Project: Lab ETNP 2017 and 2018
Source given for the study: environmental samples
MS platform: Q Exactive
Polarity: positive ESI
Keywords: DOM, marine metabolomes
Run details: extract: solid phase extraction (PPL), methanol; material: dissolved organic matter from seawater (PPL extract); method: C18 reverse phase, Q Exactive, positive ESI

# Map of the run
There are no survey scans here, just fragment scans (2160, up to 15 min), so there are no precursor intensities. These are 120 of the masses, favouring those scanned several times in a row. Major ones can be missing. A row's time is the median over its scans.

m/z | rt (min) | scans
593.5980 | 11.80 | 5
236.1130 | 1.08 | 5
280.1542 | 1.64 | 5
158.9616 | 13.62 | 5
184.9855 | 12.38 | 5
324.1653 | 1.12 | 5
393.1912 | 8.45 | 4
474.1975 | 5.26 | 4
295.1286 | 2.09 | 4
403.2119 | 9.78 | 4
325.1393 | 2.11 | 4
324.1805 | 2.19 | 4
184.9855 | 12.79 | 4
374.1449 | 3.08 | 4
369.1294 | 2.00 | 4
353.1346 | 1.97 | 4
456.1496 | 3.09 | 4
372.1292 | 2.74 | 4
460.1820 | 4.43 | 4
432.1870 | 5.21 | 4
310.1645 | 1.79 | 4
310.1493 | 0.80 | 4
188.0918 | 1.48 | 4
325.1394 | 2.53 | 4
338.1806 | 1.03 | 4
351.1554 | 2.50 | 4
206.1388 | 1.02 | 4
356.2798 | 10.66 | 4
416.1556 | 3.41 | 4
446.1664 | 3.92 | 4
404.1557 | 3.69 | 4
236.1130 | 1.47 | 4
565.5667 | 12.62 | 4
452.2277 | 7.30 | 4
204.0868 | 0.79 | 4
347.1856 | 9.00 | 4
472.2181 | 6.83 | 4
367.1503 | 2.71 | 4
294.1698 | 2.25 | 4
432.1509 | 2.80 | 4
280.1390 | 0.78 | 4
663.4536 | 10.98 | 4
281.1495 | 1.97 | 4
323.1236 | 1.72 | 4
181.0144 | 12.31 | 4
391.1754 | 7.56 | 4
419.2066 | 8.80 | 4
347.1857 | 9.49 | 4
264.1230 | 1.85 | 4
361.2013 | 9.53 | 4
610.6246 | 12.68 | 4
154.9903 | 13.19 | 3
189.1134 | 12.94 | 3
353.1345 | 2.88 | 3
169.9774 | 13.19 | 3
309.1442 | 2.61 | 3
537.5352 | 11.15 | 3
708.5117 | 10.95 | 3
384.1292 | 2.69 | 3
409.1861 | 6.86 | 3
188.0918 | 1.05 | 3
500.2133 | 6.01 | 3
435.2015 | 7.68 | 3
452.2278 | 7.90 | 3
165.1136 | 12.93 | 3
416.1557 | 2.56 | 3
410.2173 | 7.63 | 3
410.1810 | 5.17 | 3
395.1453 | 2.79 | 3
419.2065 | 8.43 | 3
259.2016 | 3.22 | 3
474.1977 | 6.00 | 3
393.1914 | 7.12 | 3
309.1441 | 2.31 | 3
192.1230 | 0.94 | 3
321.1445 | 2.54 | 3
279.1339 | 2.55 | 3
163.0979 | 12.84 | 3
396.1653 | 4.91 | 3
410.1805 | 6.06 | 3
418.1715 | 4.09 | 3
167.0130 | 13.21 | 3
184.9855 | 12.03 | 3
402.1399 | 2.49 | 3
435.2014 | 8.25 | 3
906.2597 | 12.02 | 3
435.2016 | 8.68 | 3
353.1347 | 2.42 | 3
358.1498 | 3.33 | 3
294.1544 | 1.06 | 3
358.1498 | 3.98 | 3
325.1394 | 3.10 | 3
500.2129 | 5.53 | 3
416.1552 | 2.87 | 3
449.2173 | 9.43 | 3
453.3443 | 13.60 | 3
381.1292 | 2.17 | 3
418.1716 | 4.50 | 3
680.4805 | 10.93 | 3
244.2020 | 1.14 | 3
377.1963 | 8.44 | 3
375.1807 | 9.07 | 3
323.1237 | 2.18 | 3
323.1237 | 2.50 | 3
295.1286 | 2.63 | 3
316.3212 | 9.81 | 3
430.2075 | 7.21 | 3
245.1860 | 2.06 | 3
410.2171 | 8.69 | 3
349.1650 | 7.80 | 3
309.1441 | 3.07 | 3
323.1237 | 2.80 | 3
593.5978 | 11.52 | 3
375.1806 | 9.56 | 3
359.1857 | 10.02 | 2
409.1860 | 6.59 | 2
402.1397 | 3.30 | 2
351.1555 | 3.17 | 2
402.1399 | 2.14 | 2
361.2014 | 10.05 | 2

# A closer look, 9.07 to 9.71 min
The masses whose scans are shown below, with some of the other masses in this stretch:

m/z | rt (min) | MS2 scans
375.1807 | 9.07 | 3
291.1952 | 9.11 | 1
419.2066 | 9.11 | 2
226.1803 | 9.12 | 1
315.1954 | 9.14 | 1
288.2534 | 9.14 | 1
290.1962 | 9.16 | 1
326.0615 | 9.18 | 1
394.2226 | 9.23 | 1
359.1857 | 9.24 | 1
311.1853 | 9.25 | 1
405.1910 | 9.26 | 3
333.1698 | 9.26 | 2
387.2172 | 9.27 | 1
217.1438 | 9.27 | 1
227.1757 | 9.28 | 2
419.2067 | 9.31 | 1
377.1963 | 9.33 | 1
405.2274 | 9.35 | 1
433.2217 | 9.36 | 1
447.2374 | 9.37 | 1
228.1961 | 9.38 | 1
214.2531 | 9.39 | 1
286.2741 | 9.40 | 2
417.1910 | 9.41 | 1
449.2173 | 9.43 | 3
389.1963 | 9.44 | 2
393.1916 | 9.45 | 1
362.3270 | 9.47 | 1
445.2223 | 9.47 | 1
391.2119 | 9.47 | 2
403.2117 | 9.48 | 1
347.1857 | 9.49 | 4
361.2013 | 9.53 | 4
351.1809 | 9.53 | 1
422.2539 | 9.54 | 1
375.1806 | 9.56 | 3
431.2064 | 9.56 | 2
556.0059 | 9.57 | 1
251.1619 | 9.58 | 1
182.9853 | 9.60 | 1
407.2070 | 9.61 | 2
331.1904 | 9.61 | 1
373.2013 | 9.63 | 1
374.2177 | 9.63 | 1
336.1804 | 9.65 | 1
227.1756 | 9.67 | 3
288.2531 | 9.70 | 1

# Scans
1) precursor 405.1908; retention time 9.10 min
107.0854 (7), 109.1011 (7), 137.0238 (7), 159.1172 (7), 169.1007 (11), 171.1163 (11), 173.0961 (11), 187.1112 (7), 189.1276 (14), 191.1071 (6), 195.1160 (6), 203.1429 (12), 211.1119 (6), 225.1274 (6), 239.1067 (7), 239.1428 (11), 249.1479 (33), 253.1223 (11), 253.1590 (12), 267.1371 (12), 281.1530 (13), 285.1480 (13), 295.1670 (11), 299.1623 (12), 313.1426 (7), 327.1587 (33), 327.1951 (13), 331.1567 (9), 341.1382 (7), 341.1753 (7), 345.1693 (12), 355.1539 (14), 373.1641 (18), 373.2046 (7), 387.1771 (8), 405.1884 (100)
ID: C22H29O7+; most likely C22H28O7 as [M+H]+. No structure assigned. Estimated probability 0.83.
Chance of each structure for C22H28O7 [M+H]+:
  COC(=O)C1CC(OC)C(=O)C2C1(C)CCC1C(=O)OC(c3ccoc3)CC12C (39%)
  COC(=O)C1=CCCC2C1(C(=O)OC)CCC(C)C21CC(c2ccoc2)OC1O (in silico) (3%)
  COC1OC(=O)C=C1C1(OC)CC2(C)C(C)CC3OC(=O)C4=CCCC2(O1)C43C (in silico) (3%)
  something else (55%)
Peaks:
  405.1884: C22H29O7+ precursor
  373.1641: C21H25O6+ (loss of CH4O)
  355.1539: C21H23O5+
  345.1693: C20H25O5+ (loss of C2H4O2)
  341.1753: C21H25O4+ (loss of CH2O2 + H2O)
  341.1382: C20H21O5+
  327.1951: C21H27O3+ (loss of CH2O4)
  327.1587: C20H23O4+ (loss of C2H6O3)
  313.1426: C19H21O4+ (loss of C3H8O3)
  285.1480: C18H21O3+
  281.1530: C19H21O2+
  267.1371: C18H19O2+
  253.1590: C18H21O+
  253.1223: C17H17O2+
  249.1479: C15H21O3+
  239.1428: C17H19O+
  239.1067: C16H15O2+
  225.1274: C16H17O+
  211.1119: C15H15O+
  203.1429: C14H19O+
  195.1160: C15H15+
  191.1071: C12H15O2+
  189.1276: C13H17O+
  187.1112: C13H15O+
  173.0961: C12H13O+
  171.1163: C13H15+
  169.1007: C13H13+
  159.1172: C12H15+
  137.0238: C7H5O3+
  109.1011: C8H13+
  107.0854: C8H11+

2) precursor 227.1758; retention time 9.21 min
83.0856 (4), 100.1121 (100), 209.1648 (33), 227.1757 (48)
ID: C12H23N2O2+; most likely C12H22N2O2 as [M+H]+. No structure assigned. Estimated probability 0.84.
Chance of each structure for C12H22N2O2 [M+H]+:
  1,8-diazacyclotetradecane-2,7-dione, O=C1CCCCC(=O)NCCCCCCN1 (38%)
  something else (62%)
Peaks:
  227.1757: C12H23N2O2+ precursor
  209.1648: C12H21N2O+ (loss of H2O)
  100.1121: C6H14N+

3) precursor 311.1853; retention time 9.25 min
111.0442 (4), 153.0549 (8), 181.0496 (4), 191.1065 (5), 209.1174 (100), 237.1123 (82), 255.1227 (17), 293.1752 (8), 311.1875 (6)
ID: C17H27O5+; most likely C17H26O5 as [M+H]+. No structure assigned. Estimated probability 0.83.
Peaks:
  311.1875: C17H27O5+ precursor
  293.1752: C17H25O4+ (loss of H2O)
  255.1227: C13H19O5+ (loss of C4H8)
  237.1123: C13H17O4+ (loss of C4H10O)
  209.1174: C12H17O3+
  191.1065: C12H15O2+
  153.0549: C8H9O3+

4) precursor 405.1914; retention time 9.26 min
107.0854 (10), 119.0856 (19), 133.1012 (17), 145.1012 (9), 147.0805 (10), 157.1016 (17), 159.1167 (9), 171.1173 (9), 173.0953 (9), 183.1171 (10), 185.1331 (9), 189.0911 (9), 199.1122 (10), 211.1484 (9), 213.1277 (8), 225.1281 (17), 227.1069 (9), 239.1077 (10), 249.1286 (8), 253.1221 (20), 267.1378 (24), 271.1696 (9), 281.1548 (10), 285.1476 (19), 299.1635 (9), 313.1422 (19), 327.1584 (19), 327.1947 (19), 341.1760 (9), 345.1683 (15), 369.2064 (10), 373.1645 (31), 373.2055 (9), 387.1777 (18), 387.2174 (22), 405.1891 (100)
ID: C22H29O7+; most likely C22H28O7 as [M+H]+. No structure assigned. Estimated probability 0.83.
Chance of each structure for C22H28O7 [M+H]+:
  COC(=O)C1CC(OC)C(=O)C2C1(C)CCC1C(=O)OC(c3ccoc3)CC12C (13%)
  C=C1CC23CC1(O)CCC2C12CCC(OC(C)=O)C(C)(C(=O)O1)C2C3C(=O)OC (13%)
  COC(=O)C1C2C3(C=CC(OC)C2(C)C(=O)O3)C2CCC3(OC)CC12CC31CO1 (7%)
  something else (67%)
Peaks:
  405.1891: C22H29O7+ precursor
  373.1645: C21H25O6+ (loss of CH4O)
  345.1683: C20H25O5+ (loss of C2H4O2)
  341.1760: C21H25O4+ (loss of CH2O2 + H2O)
  327.1947: C21H27O3+ (loss of CH2O4)
  327.1584: C20H23O4+ (loss of C2H6O3)
  313.1422: C19H21O4+ (loss of C3H8O3)
  299.1635: C19H23O3+
  285.1476: C18H21O3+
  281.1548: C19H21O2+
  271.1696: C18H23O2+
  267.1378: C18H19O2+
  253.1221: C17H17O2+
  239.1077: C16H15O2+
  227.1069: C15H15O2+
  225.1281: C16H17O+
  213.1277: C15H17O+
  211.1484: C16H19+
  199.1122: C14H15O+
  189.0911: C12H13O2+
  185.1331: C14H17+
  183.1171: C14H15+
  173.0953: C12H13O+
  171.1173: C13H15+
  159.1167: C12H15+
  157.1016: C12H13+
  147.0805: C10H11O+
  145.1012: C11H13+
  133.1012: C10H13+
  119.0856: C9H11+
  107.0854: C8H11+

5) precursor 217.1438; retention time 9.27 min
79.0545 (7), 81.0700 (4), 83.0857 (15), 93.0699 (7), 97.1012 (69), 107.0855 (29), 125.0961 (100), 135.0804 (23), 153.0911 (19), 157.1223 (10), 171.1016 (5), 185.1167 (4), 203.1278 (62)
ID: [M+H]+ of C11H20O4, probably Dimethyl azelate, COC(=O)CCCCCCCC(=O)OC. Estimated probability 0.71. Class: Fatty Acyls.
Chance of each structure for C11H20O4 [M+H]+:
  Dimethyl azelate, COC(=O)CCCCCCCC(=O)OC (71%)
  10-Methoxy-10-oxodecanoic acid, COC(=O)CCCCCCCCC(=O)O (4%)
  something else (25%)
Peaks:
  203.1278: C10H19O4+ (loss of CH2)
  185.1167: C10H17O3+ (loss of CH4O)
  171.1016: C9H15O3+ (loss of C2H6O)
  157.1223: C9H17O2+ (loss of C2H4O2)
  153.0911: C9H13O2+
  135.0804: C9H11O+
  125.0961: C8H13O+ (loss of C3H8O3)
  107.0855: C8H11+
  97.1012: C7H13+
  93.0699: C7H9+
  83.0857: C6H11+
  81.0700: C6H9+
  79.0545: C6H7+

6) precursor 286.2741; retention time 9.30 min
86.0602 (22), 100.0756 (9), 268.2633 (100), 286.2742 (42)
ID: C17H36NO2+; most likely C17H35NO2 as [M+H]+. No structure assigned. Estimated probability 0.89.
Peaks:
  286.2742: C17H36NO2+ precursor
  268.2633: C17H34NO+ (loss of H2O)
  100.0756: C5H10NO+
  86.0602: C4H8NO+

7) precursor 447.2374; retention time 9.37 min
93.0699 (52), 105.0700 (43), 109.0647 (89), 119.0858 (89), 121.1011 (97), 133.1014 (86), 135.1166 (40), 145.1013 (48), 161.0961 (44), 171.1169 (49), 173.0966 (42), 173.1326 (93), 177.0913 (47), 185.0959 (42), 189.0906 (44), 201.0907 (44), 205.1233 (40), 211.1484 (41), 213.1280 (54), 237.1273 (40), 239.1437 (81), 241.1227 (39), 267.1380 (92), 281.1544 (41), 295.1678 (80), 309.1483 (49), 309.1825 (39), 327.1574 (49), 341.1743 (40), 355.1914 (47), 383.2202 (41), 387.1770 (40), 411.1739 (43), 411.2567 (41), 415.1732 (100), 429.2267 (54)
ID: Tentative composition C25H35O7+. Estimated probability 0.81.
Peaks:
  429.2267: C25H33O6+ (loss of H2O)
  383.2202: C24H31O4+ (loss of CH2O2 + H2O)
  355.1914: C22H27O4+ (loss of C3H8O3)
  341.1743: C21H25O4+
  281.1544: C19H21O2+
  267.1380: C18H19O2+
  241.1227: C16H17O2+
  239.1437: C17H19O+
  237.1273: C17H17O+
  213.1280: C15H17O+
  211.1484: C16H19+
  205.1233: C13H17O2+
  201.0907: C13H13O2+
  189.0906: C12H13O2+
  185.0959: C13H13O+
  177.0913: C11H13O2+
  173.1326: C13H17+
  173.0966: C12H13O+
  171.1169: C13H15+
  161.0961: C11H13O+
  145.1013: C11H13+
  135.1166: C10H15+
  133.1014: C10H13+
  121.1011: C9H13+
  119.0858: C9H11+
  109.0647: C7H9O+
  105.0700: C8H9+
  93.0699: C7H9+

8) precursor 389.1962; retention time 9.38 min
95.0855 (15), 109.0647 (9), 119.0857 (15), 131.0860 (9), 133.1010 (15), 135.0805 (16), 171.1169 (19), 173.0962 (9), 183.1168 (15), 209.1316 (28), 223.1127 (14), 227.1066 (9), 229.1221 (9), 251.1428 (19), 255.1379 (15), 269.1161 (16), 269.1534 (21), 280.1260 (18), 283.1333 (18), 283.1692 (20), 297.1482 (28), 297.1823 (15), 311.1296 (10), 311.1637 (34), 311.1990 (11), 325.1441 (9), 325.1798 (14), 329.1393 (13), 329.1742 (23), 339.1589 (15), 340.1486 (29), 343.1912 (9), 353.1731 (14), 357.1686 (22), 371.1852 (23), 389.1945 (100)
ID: [M+H]+ of C22H28O6, probably Quassin, COC1=CC(C)C2CC3OC(=O)CC4C(C)=C(OC)C(=O)C(C2(C)C1=O)C34C. Estimated probability 0.77.
Chance of each structure for C22H28O6 [M+H]+:
  Quassin, COC1=CC(C)C2CC3OC(=O)CC4C(C)=C(OC)C(=O)C(C2(C)C1=O)C34C (77%)
  COC(=O)C1=CCCC2C3(C)CC(c4ccoc4)OC(=O)C3CC(OC)C12C (4%)
  COC1=CC(C)C2CC3OC(=O)C=C4C(C)C5OCOC5C(C43C)C2(C)C1=O (4%)
  something else (15%)
Peaks:
  389.1945: C22H29O6+ precursor
  371.1852: C22H27O5+ (loss of H2O)
  357.1686: C21H25O5+ (loss of CH4O)
  353.1731: C22H25O4+ (loss of 2 H2O)
  343.1912: C21H27O4+ (loss of CH2O2)
  339.1589: C21H23O4+
  329.1742: C20H25O4+ (loss of C2H4O2)
  329.1393: C19H21O5+ (loss of C3H8O)
  325.1798: C21H25O3+ (loss of CH2O2 + H2O)
  325.1441: C20H21O4+
  311.1637: C20H23O3+ (loss of C2H6O3)
  297.1482: C19H21O3+ (loss of C3H8O3)
  283.1692: C19H23O2+
  283.1333: C18H19O3+
  269.1534: C18H21O2+
  269.1161: C17H17O3+
  255.1379: C17H19O2+
  251.1428: C18H19O+
  229.1221: C15H17O2+
  227.1066: C15H15O2+
  223.1127: C16H15O+
  209.1316: C16H17+
  183.1168: C14H15+
  173.0962: C12H13O+
  171.1169: C13H15+
  135.0805: C9H11O+
  133.1010: C10H13+
  131.0860: C10H11+
  119.0857: C9H11+
  109.0647: C7H9O+
  95.0855: C7H11+

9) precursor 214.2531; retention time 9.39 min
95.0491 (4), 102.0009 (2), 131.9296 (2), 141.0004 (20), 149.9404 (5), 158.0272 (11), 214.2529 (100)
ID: Tentative composition C14H32N+.

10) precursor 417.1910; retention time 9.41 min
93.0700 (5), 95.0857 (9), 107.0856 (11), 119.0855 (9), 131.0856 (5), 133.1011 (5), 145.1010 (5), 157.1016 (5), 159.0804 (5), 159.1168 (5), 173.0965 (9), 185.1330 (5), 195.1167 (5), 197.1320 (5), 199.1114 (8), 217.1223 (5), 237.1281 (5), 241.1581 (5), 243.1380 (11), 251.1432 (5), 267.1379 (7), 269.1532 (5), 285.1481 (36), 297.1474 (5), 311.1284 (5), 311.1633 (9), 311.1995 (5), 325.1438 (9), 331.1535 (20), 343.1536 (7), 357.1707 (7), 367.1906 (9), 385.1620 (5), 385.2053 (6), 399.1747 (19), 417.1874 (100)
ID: Mass differences fit C2H4O2 to 357.1707, C5H8O4 to 285.1481, C6H8O6 to 241.1581, C6H12O6 to 237.1281. Fragments with one fitting formula: 159.1168 C12H15+, 157.1016 C12H13+, 145.1010 C11H13+, 133.1011 C10H13+, 131.0856 C10H11+, 119.0855 C9H11+, 107.0856 C8H11+, 95.0857 C7H11+, 93.0700 C7H9+.

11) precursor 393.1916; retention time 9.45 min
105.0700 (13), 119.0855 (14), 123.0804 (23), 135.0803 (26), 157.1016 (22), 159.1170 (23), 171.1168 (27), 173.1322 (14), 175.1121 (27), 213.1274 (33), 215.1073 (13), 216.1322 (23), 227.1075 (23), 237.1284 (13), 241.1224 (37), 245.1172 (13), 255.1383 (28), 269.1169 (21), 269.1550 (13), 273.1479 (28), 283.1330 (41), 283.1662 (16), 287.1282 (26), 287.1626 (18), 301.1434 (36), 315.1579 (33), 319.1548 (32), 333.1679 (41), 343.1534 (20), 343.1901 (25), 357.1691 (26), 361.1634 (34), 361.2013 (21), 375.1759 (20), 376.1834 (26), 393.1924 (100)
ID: Tentative composition C21H29O7+. Estimated probability 0.67.
Peaks:
  393.1924: C21H29O7+ precursor
  361.1634: C20H25O6+ (loss of CH4O)
  357.1691: C21H25O5+ (loss of 2 H2O)
  343.1534: C20H23O5+
  319.1548: C18H23O5+ (loss of C3H6O2)
  315.1579: C19H23O4+ (loss of C2H6O3)
  301.1434: C18H21O4+ (loss of C3H8O3)
  287.1282: C17H19O4+
  283.1330: C18H19O3+
  273.1479: C17H21O3+
  269.1550: C18H21O2+
  255.1383: C17H19O2+
  245.1172: C15H17O3+
  241.1224: C16H17O2+
  227.1075: C15H15O2+
  215.1073: C14H15O2+
  213.1274: C15H17O+
  175.1121: C12H15O+
  173.1322: C13H17+
  171.1168: C13H15+
  159.1170: C12H15+
  157.1016: C12H13+
  135.0803: C9H11O+
  123.0804: C8H11O+
  119.0855: C9H11+
  105.0700: C8H9+

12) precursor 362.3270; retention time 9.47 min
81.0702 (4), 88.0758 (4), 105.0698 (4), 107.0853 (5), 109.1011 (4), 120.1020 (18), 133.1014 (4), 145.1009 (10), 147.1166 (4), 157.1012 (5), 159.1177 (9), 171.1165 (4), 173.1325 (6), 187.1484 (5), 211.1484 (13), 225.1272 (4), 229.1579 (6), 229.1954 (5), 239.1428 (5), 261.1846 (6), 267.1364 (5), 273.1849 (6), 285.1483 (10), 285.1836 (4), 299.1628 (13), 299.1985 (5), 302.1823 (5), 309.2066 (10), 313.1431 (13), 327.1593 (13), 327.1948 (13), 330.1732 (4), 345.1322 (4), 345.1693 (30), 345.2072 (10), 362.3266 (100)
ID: Tentative composition C20H44NO4+. This spectrum alone may not be enough to confirm it.

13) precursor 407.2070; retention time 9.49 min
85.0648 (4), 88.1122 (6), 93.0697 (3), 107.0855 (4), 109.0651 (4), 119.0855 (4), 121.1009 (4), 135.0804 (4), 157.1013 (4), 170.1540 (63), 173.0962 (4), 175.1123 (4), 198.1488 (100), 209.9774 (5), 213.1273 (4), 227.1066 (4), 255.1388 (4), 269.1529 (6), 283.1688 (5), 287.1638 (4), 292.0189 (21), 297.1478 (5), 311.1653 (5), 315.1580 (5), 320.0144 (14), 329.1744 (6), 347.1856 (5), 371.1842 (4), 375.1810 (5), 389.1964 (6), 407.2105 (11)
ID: Tentative composition C22H31O7+. This scan alone may not settle the call. Some main peaks are unassigned, so the spectrum may be mixed.

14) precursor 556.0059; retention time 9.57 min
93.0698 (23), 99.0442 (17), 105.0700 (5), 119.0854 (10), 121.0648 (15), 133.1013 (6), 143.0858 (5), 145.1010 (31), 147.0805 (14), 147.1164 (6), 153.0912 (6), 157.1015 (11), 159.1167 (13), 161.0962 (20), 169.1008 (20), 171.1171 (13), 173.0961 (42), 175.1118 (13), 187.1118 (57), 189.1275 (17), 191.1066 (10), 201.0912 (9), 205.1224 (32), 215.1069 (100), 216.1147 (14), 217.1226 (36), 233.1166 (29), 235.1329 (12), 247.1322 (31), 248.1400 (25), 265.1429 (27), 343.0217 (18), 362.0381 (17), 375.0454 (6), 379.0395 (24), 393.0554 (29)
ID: Fragments with one fitting formula: 171.1171 C13H15+, 169.1008 C13H13+, 159.1167 C12H15+, 157.1015 C12H13+, 147.1164 C11H15+, 145.1010 C11H13+, 143.0858 C11H11+, 133.1013 C10H13+, 121.0648 C8H9O+, 119.0854 C9H11+, 105.0700 C8H9+, 99.0442 C5H7O2+, 93.0698 C7H9+.

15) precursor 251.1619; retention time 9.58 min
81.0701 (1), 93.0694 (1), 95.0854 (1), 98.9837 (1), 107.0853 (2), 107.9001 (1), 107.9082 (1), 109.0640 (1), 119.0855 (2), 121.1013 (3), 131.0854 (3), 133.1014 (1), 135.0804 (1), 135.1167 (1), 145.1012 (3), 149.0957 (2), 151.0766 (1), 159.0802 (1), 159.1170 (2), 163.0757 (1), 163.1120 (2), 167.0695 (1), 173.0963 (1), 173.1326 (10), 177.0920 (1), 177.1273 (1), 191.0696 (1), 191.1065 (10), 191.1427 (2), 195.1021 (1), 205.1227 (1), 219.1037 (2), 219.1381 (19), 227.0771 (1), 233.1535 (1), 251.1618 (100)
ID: The ion is C13H24NaO3+. Another ion of the same compound would help confirm this.

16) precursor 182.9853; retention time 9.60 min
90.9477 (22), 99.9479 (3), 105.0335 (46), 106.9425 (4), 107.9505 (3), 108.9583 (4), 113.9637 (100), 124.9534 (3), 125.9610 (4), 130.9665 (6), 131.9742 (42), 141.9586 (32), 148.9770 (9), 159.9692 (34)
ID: Reads as inorganic or metal-containing ion. Estimated probability 0.80.

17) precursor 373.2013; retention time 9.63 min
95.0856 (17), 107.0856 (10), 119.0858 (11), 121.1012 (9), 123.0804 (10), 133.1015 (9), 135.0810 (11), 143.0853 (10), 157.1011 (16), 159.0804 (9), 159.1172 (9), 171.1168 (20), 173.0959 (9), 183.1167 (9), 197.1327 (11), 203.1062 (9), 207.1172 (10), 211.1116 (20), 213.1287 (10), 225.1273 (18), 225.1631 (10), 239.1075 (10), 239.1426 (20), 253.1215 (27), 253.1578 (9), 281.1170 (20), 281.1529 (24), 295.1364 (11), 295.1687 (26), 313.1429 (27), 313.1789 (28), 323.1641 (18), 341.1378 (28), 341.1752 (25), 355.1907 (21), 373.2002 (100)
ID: The ion is C22H29O5+. Estimated probability 1.00.
Peaks:
  373.2002: C22H29O5+ precursor
  355.1907: C22H27O4+ (loss of H2O)
  341.1752: C21H25O4+ (loss of CH4O)
  323.1641: C21H23O3+
  313.1789: C20H25O3+ (loss of C2H4O2)
  313.1429: C19H21O4+ (loss of C3H8O)
  295.1687: C20H23O2+ (loss of C2H6O3)
  281.1529: C19H21O2+ (loss of C3H8O3)
  253.1578: C18H21O+
  253.1215: C17H17O2+
  239.1426: C17H19O+
  239.1075: C16H15O2+
  225.1631: C17H21+
  225.1273: C16H17O+
  211.1116: C15H15O+
  207.1172: C16H15+
  203.1062: C13H15O2+
  197.1327: C15H17+
  183.1167: C14H15+
  173.0959: C12H13O+
  171.1168: C13H15+
  159.1172: C12H15+
  159.0804: C11H11O+
  157.1011: C12H13+
  143.0853: C11H11+
  135.0810: C9H11O+
  133.1015: C10H13+
  123.0804: C8H11O+
  121.1012: C9H13+
  119.0858: C9H11+
  107.0856: C8H11+
  95.0856: C7H11+

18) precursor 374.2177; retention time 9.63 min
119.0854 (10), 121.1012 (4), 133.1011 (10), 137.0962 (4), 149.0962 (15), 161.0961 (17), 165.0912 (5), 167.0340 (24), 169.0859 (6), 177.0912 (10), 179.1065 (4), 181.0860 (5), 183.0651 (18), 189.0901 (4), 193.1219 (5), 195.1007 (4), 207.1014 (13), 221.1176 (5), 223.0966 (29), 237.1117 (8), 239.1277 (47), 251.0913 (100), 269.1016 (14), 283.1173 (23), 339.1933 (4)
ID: C18H32NO7+; most likely C18H28O7 as [M+NH4]+. No structure assigned. Some main peaks are unassigned, so the spectrum may be mixed.

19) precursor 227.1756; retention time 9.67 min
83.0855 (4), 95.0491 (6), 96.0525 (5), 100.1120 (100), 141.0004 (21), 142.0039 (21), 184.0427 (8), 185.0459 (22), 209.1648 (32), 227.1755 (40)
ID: C12H23N2O2+; most likely C12H22N2O2 as [M+H]+. No structure assigned. Estimated probability 0.74.
Peaks:
  227.1755: C12H23N2O2+ precursor
  209.1648: C12H21N2O+ (loss of H2O)
  100.1120: C6H14N+
  95.0491: C6H7O+
  83.0855: C6H11+

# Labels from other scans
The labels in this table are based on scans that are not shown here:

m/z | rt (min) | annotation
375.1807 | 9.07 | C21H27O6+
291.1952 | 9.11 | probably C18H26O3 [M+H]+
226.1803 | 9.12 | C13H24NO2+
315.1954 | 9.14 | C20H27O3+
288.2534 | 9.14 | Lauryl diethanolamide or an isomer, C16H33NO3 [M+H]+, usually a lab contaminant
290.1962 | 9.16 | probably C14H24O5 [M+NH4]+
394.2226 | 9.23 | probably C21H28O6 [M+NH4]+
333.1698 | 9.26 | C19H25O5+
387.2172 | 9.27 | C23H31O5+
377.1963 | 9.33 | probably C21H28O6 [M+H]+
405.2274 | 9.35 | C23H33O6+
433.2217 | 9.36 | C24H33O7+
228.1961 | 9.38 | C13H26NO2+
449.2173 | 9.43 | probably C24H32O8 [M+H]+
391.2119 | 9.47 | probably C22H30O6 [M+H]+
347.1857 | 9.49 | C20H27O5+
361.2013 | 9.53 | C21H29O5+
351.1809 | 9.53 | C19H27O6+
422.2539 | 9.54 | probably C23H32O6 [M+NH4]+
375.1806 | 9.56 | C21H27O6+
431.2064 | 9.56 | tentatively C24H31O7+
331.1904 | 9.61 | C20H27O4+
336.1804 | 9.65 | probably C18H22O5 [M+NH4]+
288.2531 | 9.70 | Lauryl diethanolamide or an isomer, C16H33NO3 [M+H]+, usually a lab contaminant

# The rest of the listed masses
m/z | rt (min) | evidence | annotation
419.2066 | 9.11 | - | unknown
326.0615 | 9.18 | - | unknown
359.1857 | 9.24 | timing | probably [M+H-H2O]+ of the molecule that gives 394.2226 (C21H28O6)
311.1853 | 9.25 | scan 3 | probably C17H26O5 [M+H]+
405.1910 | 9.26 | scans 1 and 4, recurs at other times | probably C22H28O7 [M+H]+ (perhaps background, or a peak's tail)
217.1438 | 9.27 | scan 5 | likely Dimethyl azelate, C11H20O4 [M+H]+
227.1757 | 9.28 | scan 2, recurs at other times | probably C12H22N2O2 [M+H]+ (perhaps background, or a peak's tail)
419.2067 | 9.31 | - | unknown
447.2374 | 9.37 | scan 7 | tentatively C25H35O7+
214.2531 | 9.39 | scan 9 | tentatively C14H32N+
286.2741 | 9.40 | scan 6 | probably C17H35NO2 [M+H]+
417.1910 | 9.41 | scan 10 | unknown
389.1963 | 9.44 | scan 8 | likely Quassin, C22H28O6 [M+H]+
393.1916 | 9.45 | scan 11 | tentatively C21H29O7+
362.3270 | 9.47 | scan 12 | tentatively C20H44NO4+
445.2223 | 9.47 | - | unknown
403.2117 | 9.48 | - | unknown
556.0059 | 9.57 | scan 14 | unknown
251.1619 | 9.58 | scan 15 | probably C13H24NaO3+
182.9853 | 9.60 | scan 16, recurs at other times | probably an inorganic or metal-containing ion (perhaps background, or a peak's tail)
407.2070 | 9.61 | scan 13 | tentatively C22H31O7+ (the spectrum may be mixed)
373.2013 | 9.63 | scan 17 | C22H29O5+
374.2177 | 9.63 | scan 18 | probably C18H28O7 [M+NH4]+ (the spectrum may be mixed)
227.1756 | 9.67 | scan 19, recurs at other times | probably C12H22N2O2 [M+H]+ (perhaps background, or a peak's tail)

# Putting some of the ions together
- At 9.23 min, 2 masses probably come from one molecule, C21H28O6: 394.2226 [M+NH4]+ and 359.1857 [M+H-H2O]+.